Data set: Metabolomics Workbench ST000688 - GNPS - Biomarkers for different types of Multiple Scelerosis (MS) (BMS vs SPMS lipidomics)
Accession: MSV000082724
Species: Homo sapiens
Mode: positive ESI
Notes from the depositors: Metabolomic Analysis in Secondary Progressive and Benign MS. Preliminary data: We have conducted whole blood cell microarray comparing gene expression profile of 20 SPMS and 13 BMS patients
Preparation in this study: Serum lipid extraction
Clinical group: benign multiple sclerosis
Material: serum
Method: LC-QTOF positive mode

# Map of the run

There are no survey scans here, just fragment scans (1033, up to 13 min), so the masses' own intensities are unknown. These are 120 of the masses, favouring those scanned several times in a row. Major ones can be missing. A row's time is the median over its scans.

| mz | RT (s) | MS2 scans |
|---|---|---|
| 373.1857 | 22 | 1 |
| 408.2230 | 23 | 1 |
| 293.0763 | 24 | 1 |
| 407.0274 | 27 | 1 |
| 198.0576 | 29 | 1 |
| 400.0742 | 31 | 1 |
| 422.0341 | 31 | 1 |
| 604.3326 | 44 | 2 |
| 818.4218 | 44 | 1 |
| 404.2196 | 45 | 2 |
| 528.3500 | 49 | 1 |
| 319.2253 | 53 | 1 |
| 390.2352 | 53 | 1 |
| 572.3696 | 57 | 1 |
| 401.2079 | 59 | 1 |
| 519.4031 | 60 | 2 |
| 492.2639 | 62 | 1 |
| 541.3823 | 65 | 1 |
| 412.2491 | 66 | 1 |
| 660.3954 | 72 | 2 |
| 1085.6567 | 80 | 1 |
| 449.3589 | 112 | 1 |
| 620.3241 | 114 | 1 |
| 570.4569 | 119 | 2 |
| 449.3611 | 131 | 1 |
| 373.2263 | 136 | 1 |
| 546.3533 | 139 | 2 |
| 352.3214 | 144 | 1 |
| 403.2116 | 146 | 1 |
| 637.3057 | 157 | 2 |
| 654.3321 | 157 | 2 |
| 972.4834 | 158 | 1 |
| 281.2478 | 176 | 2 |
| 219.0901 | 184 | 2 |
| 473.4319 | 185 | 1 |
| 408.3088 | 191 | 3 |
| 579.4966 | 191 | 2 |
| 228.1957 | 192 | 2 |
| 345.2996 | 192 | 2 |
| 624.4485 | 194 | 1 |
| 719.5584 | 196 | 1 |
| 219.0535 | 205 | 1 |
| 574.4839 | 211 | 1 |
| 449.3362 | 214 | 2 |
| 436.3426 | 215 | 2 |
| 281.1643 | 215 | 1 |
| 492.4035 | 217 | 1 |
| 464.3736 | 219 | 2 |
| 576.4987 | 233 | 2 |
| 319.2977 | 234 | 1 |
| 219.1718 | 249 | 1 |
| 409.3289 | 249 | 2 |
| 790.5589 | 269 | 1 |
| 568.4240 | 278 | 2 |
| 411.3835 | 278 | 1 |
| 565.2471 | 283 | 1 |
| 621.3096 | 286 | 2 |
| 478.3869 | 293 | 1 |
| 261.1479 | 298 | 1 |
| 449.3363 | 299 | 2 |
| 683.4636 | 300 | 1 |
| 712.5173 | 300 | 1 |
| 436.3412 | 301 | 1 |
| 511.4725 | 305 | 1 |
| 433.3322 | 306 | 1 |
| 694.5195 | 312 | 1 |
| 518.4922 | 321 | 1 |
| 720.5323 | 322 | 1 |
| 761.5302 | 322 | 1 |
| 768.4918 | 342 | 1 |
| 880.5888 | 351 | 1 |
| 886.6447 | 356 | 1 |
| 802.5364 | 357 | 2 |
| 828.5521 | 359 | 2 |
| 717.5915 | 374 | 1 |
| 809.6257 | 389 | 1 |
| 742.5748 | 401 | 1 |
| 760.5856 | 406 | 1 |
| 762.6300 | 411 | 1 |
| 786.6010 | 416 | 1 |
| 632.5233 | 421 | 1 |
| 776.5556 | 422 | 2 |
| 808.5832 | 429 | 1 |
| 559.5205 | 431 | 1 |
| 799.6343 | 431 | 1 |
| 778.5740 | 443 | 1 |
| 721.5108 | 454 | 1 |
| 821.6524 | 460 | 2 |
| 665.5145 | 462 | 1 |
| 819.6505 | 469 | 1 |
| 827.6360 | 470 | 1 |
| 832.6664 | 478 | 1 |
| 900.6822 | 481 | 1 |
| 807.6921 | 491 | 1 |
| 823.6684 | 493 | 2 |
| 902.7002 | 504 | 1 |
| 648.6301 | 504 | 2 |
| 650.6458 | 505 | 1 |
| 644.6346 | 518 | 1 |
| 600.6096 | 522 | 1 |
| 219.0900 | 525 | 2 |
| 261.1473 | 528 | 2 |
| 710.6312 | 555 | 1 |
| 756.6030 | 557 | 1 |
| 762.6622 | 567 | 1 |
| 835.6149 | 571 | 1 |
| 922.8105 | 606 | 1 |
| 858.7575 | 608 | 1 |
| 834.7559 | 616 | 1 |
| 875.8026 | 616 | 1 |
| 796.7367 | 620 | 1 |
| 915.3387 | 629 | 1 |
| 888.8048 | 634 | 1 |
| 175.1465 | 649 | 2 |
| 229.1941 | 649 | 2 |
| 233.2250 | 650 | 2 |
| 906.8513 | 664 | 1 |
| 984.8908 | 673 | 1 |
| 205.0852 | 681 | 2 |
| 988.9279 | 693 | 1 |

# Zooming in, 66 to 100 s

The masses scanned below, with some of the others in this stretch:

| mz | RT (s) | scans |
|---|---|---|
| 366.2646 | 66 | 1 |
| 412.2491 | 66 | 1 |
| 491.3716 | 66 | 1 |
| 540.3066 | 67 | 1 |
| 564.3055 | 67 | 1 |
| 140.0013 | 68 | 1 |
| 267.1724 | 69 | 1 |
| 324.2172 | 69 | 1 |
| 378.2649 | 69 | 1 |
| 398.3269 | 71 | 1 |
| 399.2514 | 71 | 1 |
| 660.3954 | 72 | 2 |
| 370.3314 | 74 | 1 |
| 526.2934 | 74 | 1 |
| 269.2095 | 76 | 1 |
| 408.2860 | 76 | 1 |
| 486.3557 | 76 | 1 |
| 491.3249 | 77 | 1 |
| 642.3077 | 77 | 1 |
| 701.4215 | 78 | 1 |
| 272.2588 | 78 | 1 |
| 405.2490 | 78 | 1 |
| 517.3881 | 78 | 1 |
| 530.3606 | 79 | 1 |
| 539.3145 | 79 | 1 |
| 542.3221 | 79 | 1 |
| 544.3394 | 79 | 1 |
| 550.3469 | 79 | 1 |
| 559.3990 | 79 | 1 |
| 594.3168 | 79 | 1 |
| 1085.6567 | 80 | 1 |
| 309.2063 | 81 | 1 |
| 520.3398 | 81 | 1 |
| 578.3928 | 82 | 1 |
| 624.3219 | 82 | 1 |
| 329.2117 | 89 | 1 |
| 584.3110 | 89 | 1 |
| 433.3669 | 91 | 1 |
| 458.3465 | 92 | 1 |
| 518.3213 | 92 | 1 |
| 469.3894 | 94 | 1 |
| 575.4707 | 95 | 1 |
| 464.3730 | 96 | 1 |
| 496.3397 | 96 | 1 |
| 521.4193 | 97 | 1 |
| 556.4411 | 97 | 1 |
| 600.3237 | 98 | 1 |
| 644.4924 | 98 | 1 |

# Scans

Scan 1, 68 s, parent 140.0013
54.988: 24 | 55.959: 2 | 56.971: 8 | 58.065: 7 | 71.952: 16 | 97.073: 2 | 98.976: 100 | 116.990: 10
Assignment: Likely inorganic or metal-containing ion. (p = 0.80)

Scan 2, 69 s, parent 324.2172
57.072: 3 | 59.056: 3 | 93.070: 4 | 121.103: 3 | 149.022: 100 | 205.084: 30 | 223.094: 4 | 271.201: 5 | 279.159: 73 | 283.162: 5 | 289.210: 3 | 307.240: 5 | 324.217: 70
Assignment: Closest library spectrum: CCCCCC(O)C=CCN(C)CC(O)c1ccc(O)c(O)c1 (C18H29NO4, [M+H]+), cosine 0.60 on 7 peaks; too weak to name it. Tentative formulas, best first: C18H30NO4+ 0.70. Top candidate: [M+H]+ of C18H29NO4. Assuming C18H30NO4+: assigned product ions: 279.159 C16H23O4+, 149.022 C8H5O3+. Mass differences fit C2H7N to 279.159.

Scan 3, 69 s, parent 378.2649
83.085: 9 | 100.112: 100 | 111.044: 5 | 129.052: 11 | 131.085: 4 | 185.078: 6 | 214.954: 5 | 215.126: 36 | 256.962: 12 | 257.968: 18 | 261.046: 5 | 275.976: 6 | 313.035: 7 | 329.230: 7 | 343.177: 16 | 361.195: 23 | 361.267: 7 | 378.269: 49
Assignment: C22H36NO4+; most likely C22H35NO4 as [M+H]+. No structure assigned. (p = 0.77).
Annotated peaks: 83.085 = C6H11+; 100.112 = C6H14N+; 111.044 = C6H7O2+; 131.085 = C10H11+; 215.126 = C11H19O4+

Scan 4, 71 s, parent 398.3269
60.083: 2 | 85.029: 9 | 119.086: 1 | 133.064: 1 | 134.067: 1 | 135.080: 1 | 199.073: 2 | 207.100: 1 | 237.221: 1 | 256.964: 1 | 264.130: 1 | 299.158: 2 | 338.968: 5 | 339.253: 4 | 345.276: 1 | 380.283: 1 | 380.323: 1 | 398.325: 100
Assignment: Ion formula probably C23H44NO4+. (p = 0.80).
Annotated peaks: 85.029 = C4H5O2+; 119.086 = C9H11+; 133.064 = C9H9O+; 135.080 = C9H11O+; 207.100 = C12H15O3+; 237.221 = C16H29O+; 339.253 = C20H35O4+; 345.276 = C23H37O2+; 398.325 = precursor

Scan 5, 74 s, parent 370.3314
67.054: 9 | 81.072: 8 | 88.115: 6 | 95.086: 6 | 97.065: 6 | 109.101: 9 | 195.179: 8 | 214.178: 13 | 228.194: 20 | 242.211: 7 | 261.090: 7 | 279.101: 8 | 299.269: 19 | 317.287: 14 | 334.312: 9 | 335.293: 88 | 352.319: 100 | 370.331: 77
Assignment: C22H44NO3+; most likely C22H43NO3 as [M+H]+. No structure assigned. (p = 0.78).
Annotated peaks: 67.054 = C5H7+; 95.086 = C7H11+; 97.065 = C6H9O+; 109.101 = C8H13+; 214.178 = C12H24NO2+; 228.194 = C13H26NO2+; 242.211 = C14H28NO2+; 334.312 = C22H40NO+; 335.293 = C22H39O2+; 352.319 = C22H42NO2+; 370.331 = precursor

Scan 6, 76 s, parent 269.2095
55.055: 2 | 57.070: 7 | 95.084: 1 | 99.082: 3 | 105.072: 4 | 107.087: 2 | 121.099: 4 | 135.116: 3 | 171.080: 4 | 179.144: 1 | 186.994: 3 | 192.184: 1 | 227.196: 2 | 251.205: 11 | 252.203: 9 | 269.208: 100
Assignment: Ion formula probably C14H30NaO3+. Another ion of the same compound would help confirm this.

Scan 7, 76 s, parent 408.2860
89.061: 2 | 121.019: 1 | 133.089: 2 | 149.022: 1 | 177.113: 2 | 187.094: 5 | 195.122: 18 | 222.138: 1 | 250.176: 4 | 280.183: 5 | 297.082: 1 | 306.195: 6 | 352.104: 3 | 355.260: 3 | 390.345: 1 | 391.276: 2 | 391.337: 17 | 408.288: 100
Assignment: Comes out with scan 5, and together they fit one molecule, C22H43NO3, as [M+H]+ there and [M+K]+ here. That would make the ion C22H43KNO3+.

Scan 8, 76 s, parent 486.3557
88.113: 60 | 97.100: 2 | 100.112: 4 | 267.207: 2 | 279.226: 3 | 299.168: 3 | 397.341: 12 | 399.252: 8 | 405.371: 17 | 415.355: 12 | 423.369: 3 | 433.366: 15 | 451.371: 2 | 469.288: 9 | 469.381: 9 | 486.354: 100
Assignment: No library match. No formula scored well. By mass alone: 100.112 C6H14N+, 88.113 C5H14N+.

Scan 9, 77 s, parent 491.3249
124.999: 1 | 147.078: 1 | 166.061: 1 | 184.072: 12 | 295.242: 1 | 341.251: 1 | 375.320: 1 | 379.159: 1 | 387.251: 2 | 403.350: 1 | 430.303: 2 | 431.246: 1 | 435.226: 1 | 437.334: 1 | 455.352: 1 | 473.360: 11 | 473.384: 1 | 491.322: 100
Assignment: Tentatively the lipid SM 19:2;O2 (C24H47N2O6P, [M+H]+).

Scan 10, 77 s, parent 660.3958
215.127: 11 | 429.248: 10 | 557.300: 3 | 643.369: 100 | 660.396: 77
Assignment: [M+NH4]+ of C33H54O12; best candidate, uncertain: CC1(C)COC(=O)CCCCC(=O)OCC(C)(C)COC(=O)CCCCC(=O)OCC(C)(C)COC(=O)CCCCC(=O)OC1. (p = 0.55).
Annotated peaks: 215.127 = C11H19O4+; 429.248 = C22H37O8+; 643.369 = C33H55O12+; 660.396 = precursor
Structure candidates for C33H54O12 [M+NH4]+, most likely first: 55% CC1(C)COC(=O)CCCCC(=O)OCC(C)(C)COC(=O)CCCCC(=O)OCC(C)(C)COC(=O)CCCCC(=O)OC1; 3% CC1CCOC(=O)CCCCC(=O)OCC(C)(C)COC(=O)CCCCC(=O)OCC(C)(C)COC(=O)CCCCC(=O)OC1 (in silico); 42% something else

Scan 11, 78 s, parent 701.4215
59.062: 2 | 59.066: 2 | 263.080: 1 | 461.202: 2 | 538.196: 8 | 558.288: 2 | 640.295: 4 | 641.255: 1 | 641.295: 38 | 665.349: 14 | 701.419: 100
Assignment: The ion is C35H61N2O12+. Another ion of the same compound would help confirm this.

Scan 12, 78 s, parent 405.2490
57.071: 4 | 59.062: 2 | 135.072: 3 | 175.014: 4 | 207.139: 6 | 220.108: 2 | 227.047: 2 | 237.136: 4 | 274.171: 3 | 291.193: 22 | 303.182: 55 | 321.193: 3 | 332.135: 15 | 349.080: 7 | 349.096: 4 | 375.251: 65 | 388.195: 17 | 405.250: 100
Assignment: C21H33N4O4+; most likely C21H32N4O4 as [M+H]+. No structure assigned.

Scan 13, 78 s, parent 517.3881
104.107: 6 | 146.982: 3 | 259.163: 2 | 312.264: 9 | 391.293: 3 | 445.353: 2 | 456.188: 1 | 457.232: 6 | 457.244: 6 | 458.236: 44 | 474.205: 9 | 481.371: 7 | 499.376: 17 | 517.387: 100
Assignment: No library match. No formula scored well. Mass differences fit H2O to 499.376. By mass alone: 104.107 C5H14NO+.

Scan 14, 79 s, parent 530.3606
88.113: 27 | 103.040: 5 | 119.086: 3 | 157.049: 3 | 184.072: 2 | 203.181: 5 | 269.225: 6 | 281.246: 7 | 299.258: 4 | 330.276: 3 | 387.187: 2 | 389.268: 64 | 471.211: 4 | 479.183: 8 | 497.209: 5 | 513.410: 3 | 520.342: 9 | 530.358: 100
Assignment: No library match. Tentative formulas, best first: C26H54NNaO6P+ 0.09. By mass alone: 88.113 C5H14N+.

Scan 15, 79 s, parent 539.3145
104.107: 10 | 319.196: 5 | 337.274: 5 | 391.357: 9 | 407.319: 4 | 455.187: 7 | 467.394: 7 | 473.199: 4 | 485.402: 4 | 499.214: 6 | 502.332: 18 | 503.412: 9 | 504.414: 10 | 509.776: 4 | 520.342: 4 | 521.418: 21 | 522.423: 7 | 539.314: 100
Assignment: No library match. No formula scored well. By mass alone: 104.107 C5H14NO+. Possible markers: 104.107 (choline).

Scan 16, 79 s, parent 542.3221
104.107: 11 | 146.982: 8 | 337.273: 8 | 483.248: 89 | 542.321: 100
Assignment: C26H50NNaO7P+; most likely C26H50NO7P as [M+Na]+. No structure assigned. (p = 0.97).
Annotated peaks: 104.107 = C5H14NO+; 146.982 = C2H5NaO4P+; 337.273 = C21H37O3+; 483.248 = C23H41NaO7P+; 542.321 = precursor

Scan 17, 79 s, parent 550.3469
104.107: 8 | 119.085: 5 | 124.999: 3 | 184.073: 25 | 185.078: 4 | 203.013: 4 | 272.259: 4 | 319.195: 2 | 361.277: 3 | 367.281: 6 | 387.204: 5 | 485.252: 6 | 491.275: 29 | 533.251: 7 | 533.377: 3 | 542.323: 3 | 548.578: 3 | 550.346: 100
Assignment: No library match. No formula scored well. Mass differences fit C3H9N to 491.275. By mass alone: 119.085 C9H11+, 104.107 C5H14NO+. Possible markers: 104.107 (choline).

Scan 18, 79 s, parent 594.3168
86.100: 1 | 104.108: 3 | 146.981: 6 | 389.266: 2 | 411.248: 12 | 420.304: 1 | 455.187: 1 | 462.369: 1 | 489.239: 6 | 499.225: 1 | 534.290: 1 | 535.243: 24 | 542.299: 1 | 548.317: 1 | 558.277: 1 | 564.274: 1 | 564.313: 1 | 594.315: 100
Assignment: Ion formula probably C29H50NNaO8P+.
Annotated peaks: 104.108 = C5H14NO+; 146.981 = C2H5NaO4P+; 535.243 = C26H41NaO8P+; 594.315 = precursor

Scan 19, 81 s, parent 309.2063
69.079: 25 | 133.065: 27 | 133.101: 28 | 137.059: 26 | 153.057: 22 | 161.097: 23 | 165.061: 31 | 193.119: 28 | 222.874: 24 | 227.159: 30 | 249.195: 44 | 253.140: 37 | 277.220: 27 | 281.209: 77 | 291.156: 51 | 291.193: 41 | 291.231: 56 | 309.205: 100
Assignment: The ion is C18H29O4+.

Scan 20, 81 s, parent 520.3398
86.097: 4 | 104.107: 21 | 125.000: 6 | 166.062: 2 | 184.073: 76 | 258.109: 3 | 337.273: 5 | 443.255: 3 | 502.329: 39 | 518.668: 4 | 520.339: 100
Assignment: Comes out with scan 16, and together they fit one molecule, C26H50NO7P, as [M+Na]+ there and [M+H]+ here. Lipid: LPC 18:2 (C26H50NO7P, [M+H]+).
Annotated peaks: 86.097 = C5H12N+; 104.107 = C5H14NO+; 125.000 = C2H6O4P+; 184.073 = C5H15NO4P+; 258.109 = C8H21NO6P+; 337.273 = C21H37O3+; 502.329 = C26H49NO6P+; 520.339 = precursor

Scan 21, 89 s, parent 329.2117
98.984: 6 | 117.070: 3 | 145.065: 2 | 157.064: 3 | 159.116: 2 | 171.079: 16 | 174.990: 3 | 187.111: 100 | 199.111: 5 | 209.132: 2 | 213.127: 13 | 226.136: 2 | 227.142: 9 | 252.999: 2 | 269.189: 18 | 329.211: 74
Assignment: C21H29O3+; most likely C21H28O3 as [M+H]+. No structure assigned. (p = 0.96). Likely class: Prenol lipids.
Annotated peaks: 171.079 = C12H11O+; 187.111 = C13H15O+; 199.111 = C14H15O+; 213.127 = C15H17O+; 227.142 = C16H19O+; 269.189 = C19H25O+; 329.211 = precursor
Structure candidates for C21H28O3 [M+H]+, most likely first: 49% methyl 7-oxodehydroabietate, COC(=O)C1(C)CCCC2(C)c3ccc(C(C)C)cc3C(=O)CC12; 14% COC(=O)C1(C)CCCC2(C)c3cc(O)c(C(C)C)cc3C=CC12; 6% C=C(C)c1cc(O)cc2c1CCC1C(C)(C(=O)OC)CCCC21C; 31% something else

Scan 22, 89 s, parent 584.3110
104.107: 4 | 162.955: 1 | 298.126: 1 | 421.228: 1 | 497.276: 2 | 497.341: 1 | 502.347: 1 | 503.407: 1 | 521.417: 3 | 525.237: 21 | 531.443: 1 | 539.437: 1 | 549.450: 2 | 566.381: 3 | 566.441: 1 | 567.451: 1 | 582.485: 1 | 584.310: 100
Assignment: Tentatively the lipid LPC 20:3 (C28H52NO7P, [M+K]+). Another ion of the same compound would help confirm this. (p = 0.62).
Annotated peaks: 104.107 = C5H14NO+; 162.955 = C2H5KO4P+; 497.276 = C25H47KO5P+; 497.341 = C28H50O5P+; 525.237 = C25H43KO7P+; 584.310 = precursor

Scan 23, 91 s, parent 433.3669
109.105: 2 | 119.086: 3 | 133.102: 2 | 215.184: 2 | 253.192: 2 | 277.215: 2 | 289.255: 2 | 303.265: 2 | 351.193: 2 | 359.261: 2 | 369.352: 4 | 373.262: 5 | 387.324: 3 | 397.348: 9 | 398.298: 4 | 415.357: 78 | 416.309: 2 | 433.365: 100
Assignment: C28H49O3+; most likely C28H48O3 as [M+H]+. No structure assigned. (p = 0.76).
Annotated peaks: 369.352 = C27H45+; 397.348 = C28H45O+; 415.357 = C28H47O2+; 433.365 = precursor
Structure candidates for C28H48O3 [M+H]+, most likely first: 16% CCC1CC(=O)C(C)(CCC(=O)O)C2CCC3(C)C(C(C)CCCC(C)C)CCC3C12; 11% CC(C)C(C)CCC(C)C1CCC2C3CC(=O)C4CC(O)C(O)CC4(C)C3CCC12C; 4% CC(CCCC(C)(C)C)C1CCC2C3CC(=O)C4CC(O)C(O)CC4(C)C3CCC12C; 69% something else

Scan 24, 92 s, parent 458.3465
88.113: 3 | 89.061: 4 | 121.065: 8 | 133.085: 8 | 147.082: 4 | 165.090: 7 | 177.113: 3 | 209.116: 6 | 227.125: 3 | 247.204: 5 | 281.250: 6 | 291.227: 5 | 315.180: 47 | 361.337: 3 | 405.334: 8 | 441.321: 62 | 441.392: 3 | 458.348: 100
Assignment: C25H48NO6+; most likely C25H44O6 as [M+NH4]+. No structure assigned. (p = 0.97).
Annotated peaks: 121.065 = C8H9O+; 165.090 = C10H13O2+; 209.116 = C12H17O3+; 247.204 = C17H27O+; 315.180 = C16H27O6+; 441.321 = C25H45O6+; 458.348 = precursor
Structure candidates for C25H44O6 [M+NH4]+, most likely first: 50% CCCCCCC(C)(C)c1ccc(OCCOCCOCCOCCOCCO)cc1; 6% CCCCCCCCCc1ccc(OCCOCCOCCOCCOCCO)cc1; 4% CCC(C)CCC(CC)c1ccc(OCCOCCOCCOCCOCCO)cc1; 4% CCCCCC(C)(CC)c1ccc(OCCOCCOCCOCCOCCO)cc1; 36% something else

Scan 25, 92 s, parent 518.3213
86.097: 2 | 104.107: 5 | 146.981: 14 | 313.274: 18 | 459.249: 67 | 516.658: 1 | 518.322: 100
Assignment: The ion is C24H50NNaO7P+. (p = 1.00).
Annotated peaks: 104.107 = C5H14NO+; 146.981 = C2H5NaO4P+; 313.274 = C19H37O3+; 459.249 = C21H41NaO7P+; 518.322 = precursor

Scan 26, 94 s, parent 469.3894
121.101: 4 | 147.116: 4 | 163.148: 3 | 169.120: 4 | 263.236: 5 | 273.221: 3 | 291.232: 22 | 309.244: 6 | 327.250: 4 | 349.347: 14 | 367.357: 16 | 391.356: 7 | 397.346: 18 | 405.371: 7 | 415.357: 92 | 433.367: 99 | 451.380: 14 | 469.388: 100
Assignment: C28H53O5+; most likely C28H52O5 as [M+H]+. No structure assigned. (p = 0.86).
Annotated peaks: 147.116 = C11H15+; 263.236 = C18H31O+; 309.244 = C19H33O3+; 349.347 = C24H45O+; 367.357 = C24H47O2+; 391.356 = C26H47O2+; 397.346 = C28H45O+; 405.371 = C27H49O2+; 415.357 = C28H47O2+; 433.367 = C28H49O3+; 451.380 = C28H51O4+; 469.388 = precursor

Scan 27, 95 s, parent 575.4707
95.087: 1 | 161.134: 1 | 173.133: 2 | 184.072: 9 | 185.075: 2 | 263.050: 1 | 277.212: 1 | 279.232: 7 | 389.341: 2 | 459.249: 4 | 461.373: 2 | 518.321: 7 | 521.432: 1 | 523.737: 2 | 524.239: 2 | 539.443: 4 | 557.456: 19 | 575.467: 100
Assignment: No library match. No formula scored well. Mass differences fit H2O to 557.456. By mass alone: 173.133 C13H17+.

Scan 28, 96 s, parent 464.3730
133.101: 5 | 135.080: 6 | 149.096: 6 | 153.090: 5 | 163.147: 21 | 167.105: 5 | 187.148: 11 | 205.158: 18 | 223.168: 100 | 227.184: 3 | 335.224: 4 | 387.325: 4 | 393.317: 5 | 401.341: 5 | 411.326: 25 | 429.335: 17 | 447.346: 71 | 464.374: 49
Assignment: Ion formula probably C28H50NO4+. (p = 0.81).
Annotated peaks: 133.101 = C10H13+; 135.080 = C9H11O+; 149.096 = C10H13O+; 153.090 = C9H13O2+; 163.147 = C12H19+; 167.105 = C10H15O2+; 187.148 = C14H19+; 205.158 = C14H21O+; 223.168 = C14H23O2+; 387.325 = C26H43O2+; 393.317 = C28H41O+; 401.341 = C27H45O2+; 411.326 = C28H43O2+; 429.335 = C28H45O3+; 447.346 = C28H47O4+; 464.374 = precursor

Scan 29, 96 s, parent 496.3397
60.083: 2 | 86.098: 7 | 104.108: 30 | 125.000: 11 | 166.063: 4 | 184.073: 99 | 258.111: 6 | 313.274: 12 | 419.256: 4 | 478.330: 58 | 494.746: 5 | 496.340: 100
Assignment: lysophosphatidylcholine; LPC 16:0; C24H50NO7P; [M+H]+.
Annotated peaks: 104.108 = C5H14NO+; 125.000 = C2H6O4P+; 184.073 = C5H15NO4P+; 313.274 = C19H37O3+; 419.256 = C21H40O6P+; 478.330 = C24H49NO6P+; 496.340 = precursor

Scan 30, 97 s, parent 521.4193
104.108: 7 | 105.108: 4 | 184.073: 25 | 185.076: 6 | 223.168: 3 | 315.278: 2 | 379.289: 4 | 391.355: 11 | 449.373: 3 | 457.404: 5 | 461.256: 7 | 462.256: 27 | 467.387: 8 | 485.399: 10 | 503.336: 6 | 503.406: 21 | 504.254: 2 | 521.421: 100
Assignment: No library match. No formula scored well. Mass differences fit H2O to 503.406, 2 H2O to 485.399, 3 H2O to 467.387, CH2O2 + H2O to 457.404. By mass alone: 104.108 C5H14NO+. Possible markers: 104.108 (choline).

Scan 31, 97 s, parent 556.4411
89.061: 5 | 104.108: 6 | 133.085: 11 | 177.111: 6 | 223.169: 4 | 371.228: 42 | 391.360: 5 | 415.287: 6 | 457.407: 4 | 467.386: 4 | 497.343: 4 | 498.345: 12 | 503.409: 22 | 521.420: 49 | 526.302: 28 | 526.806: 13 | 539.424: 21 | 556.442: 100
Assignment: The ion is C28H62NO9+. A better scan would help confirm this.

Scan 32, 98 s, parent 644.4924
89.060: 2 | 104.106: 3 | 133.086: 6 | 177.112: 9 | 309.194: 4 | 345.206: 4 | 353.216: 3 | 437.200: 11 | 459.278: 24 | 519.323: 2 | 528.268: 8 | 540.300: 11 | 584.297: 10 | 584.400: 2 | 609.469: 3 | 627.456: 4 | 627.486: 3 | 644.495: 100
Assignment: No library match. No formula scored well. By mass alone: 133.086 C6H13O3+, 104.106 C5H14NO+, 89.060 C4H9O2+. Possible markers: 133.086 (polyethylene glycol unit).

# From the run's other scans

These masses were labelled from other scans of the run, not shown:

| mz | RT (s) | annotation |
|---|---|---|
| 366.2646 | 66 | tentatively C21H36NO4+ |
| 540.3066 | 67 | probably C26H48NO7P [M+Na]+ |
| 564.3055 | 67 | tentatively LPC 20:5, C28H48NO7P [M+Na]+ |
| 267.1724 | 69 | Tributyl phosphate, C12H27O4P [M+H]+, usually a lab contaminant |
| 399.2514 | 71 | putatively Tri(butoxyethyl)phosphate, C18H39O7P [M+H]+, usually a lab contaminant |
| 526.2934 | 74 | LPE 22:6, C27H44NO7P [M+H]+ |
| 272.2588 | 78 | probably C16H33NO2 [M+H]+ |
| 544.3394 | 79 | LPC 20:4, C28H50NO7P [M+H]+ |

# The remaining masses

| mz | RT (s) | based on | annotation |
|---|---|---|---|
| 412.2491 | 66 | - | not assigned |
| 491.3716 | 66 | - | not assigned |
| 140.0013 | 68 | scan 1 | probably an inorganic or metal-containing ion |
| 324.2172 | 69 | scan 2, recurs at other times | not assigned (perhaps background, or a peak's tail) |
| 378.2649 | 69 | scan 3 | probably C22H35NO4 [M+H]+ |
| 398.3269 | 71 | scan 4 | tentatively C23H44NO4+ |
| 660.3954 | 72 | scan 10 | tentatively CC1(C)COC(=O)CCCCC(=O)OCC(C)(C)COC(=O)CCCCC(=O)OCC(C)(C)COC(=O)CCCCC(=O)OC1, C33H54O12 [M+NH4]+, usually a lab contaminant |
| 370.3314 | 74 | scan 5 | probably C22H43NO3 [M+H]+ |
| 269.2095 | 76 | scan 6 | tentatively C14H30NaO3+ |
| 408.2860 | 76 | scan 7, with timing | probably [M+K]+ of the molecule that gives 370.3314 (C22H43NO3) |
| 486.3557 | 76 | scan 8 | not assigned |
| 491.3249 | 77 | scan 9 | tentatively SM 19:2;O2, C24H47N2O6P [M+H]+ |
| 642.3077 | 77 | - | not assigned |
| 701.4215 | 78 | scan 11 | probably C35H61N2O12+ |
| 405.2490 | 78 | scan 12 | probably C21H32N4O4 [M+H]+ |
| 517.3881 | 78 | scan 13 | not assigned |
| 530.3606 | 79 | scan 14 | not assigned |
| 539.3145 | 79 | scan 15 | not assigned |
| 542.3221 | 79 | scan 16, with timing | probably [M+Na]+ of the molecule that gives 520.3398 (LPC 18:2) |
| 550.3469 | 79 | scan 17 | not assigned |
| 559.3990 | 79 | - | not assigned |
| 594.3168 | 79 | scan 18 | tentatively C29H50NNaO8P+ |
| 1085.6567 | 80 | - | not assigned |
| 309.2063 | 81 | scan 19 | probably C18H29O4+ |
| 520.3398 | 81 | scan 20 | LPC 18:2, C26H50NO7P [M+H]+ |
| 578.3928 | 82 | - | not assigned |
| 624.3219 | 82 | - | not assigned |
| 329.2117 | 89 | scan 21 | probably C21H28O3 [M+H]+ |
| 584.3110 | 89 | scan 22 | tentatively LPC 20:3, C28H52NO7P [M+K]+ |
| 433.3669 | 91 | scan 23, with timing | probably [M+H-2H2O]+ of the molecule that gives 469.3894 (C28H52O5) |
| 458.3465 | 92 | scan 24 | probably C25H44O6 [M+NH4]+ |
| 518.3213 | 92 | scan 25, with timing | probably [M+Na]+ of the molecule that gives 496.3397 (LPC 16:0) |
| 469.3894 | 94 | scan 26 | probably C28H52O5 [M+H]+ |
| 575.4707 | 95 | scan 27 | not assigned |
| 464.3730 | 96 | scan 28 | tentatively C28H50NO4+ |
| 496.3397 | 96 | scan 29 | LPC 16:0, C24H50NO7P [M+H]+ |
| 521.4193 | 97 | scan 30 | not assigned |
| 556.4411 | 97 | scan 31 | probably C28H62NO9+ |
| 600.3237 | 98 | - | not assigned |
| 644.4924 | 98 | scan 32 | not assigned |

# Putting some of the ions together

- At 74 s, 2 masses probably come from one molecule, C22H43NO3: 370.3314 [M+H]+ and 408.2860 [M+K]+.
- At 81 s, 2 masses probably come from one molecule, LPC 18:2 (C26H50NO7P): 520.3398 [M+H]+ and 542.3221 [M+Na]+.
- At 94 s, 2 masses probably come from one molecule, C28H52O5: 469.3894 [M+H]+ and 433.3669 [M+H-2H2O]+.
- At 96 s, 2 masses probably come from one molecule, LPC 16:0 (C24H50NO7P): 496.3397 [M+H]+ and 518.3213 [M+Na]+.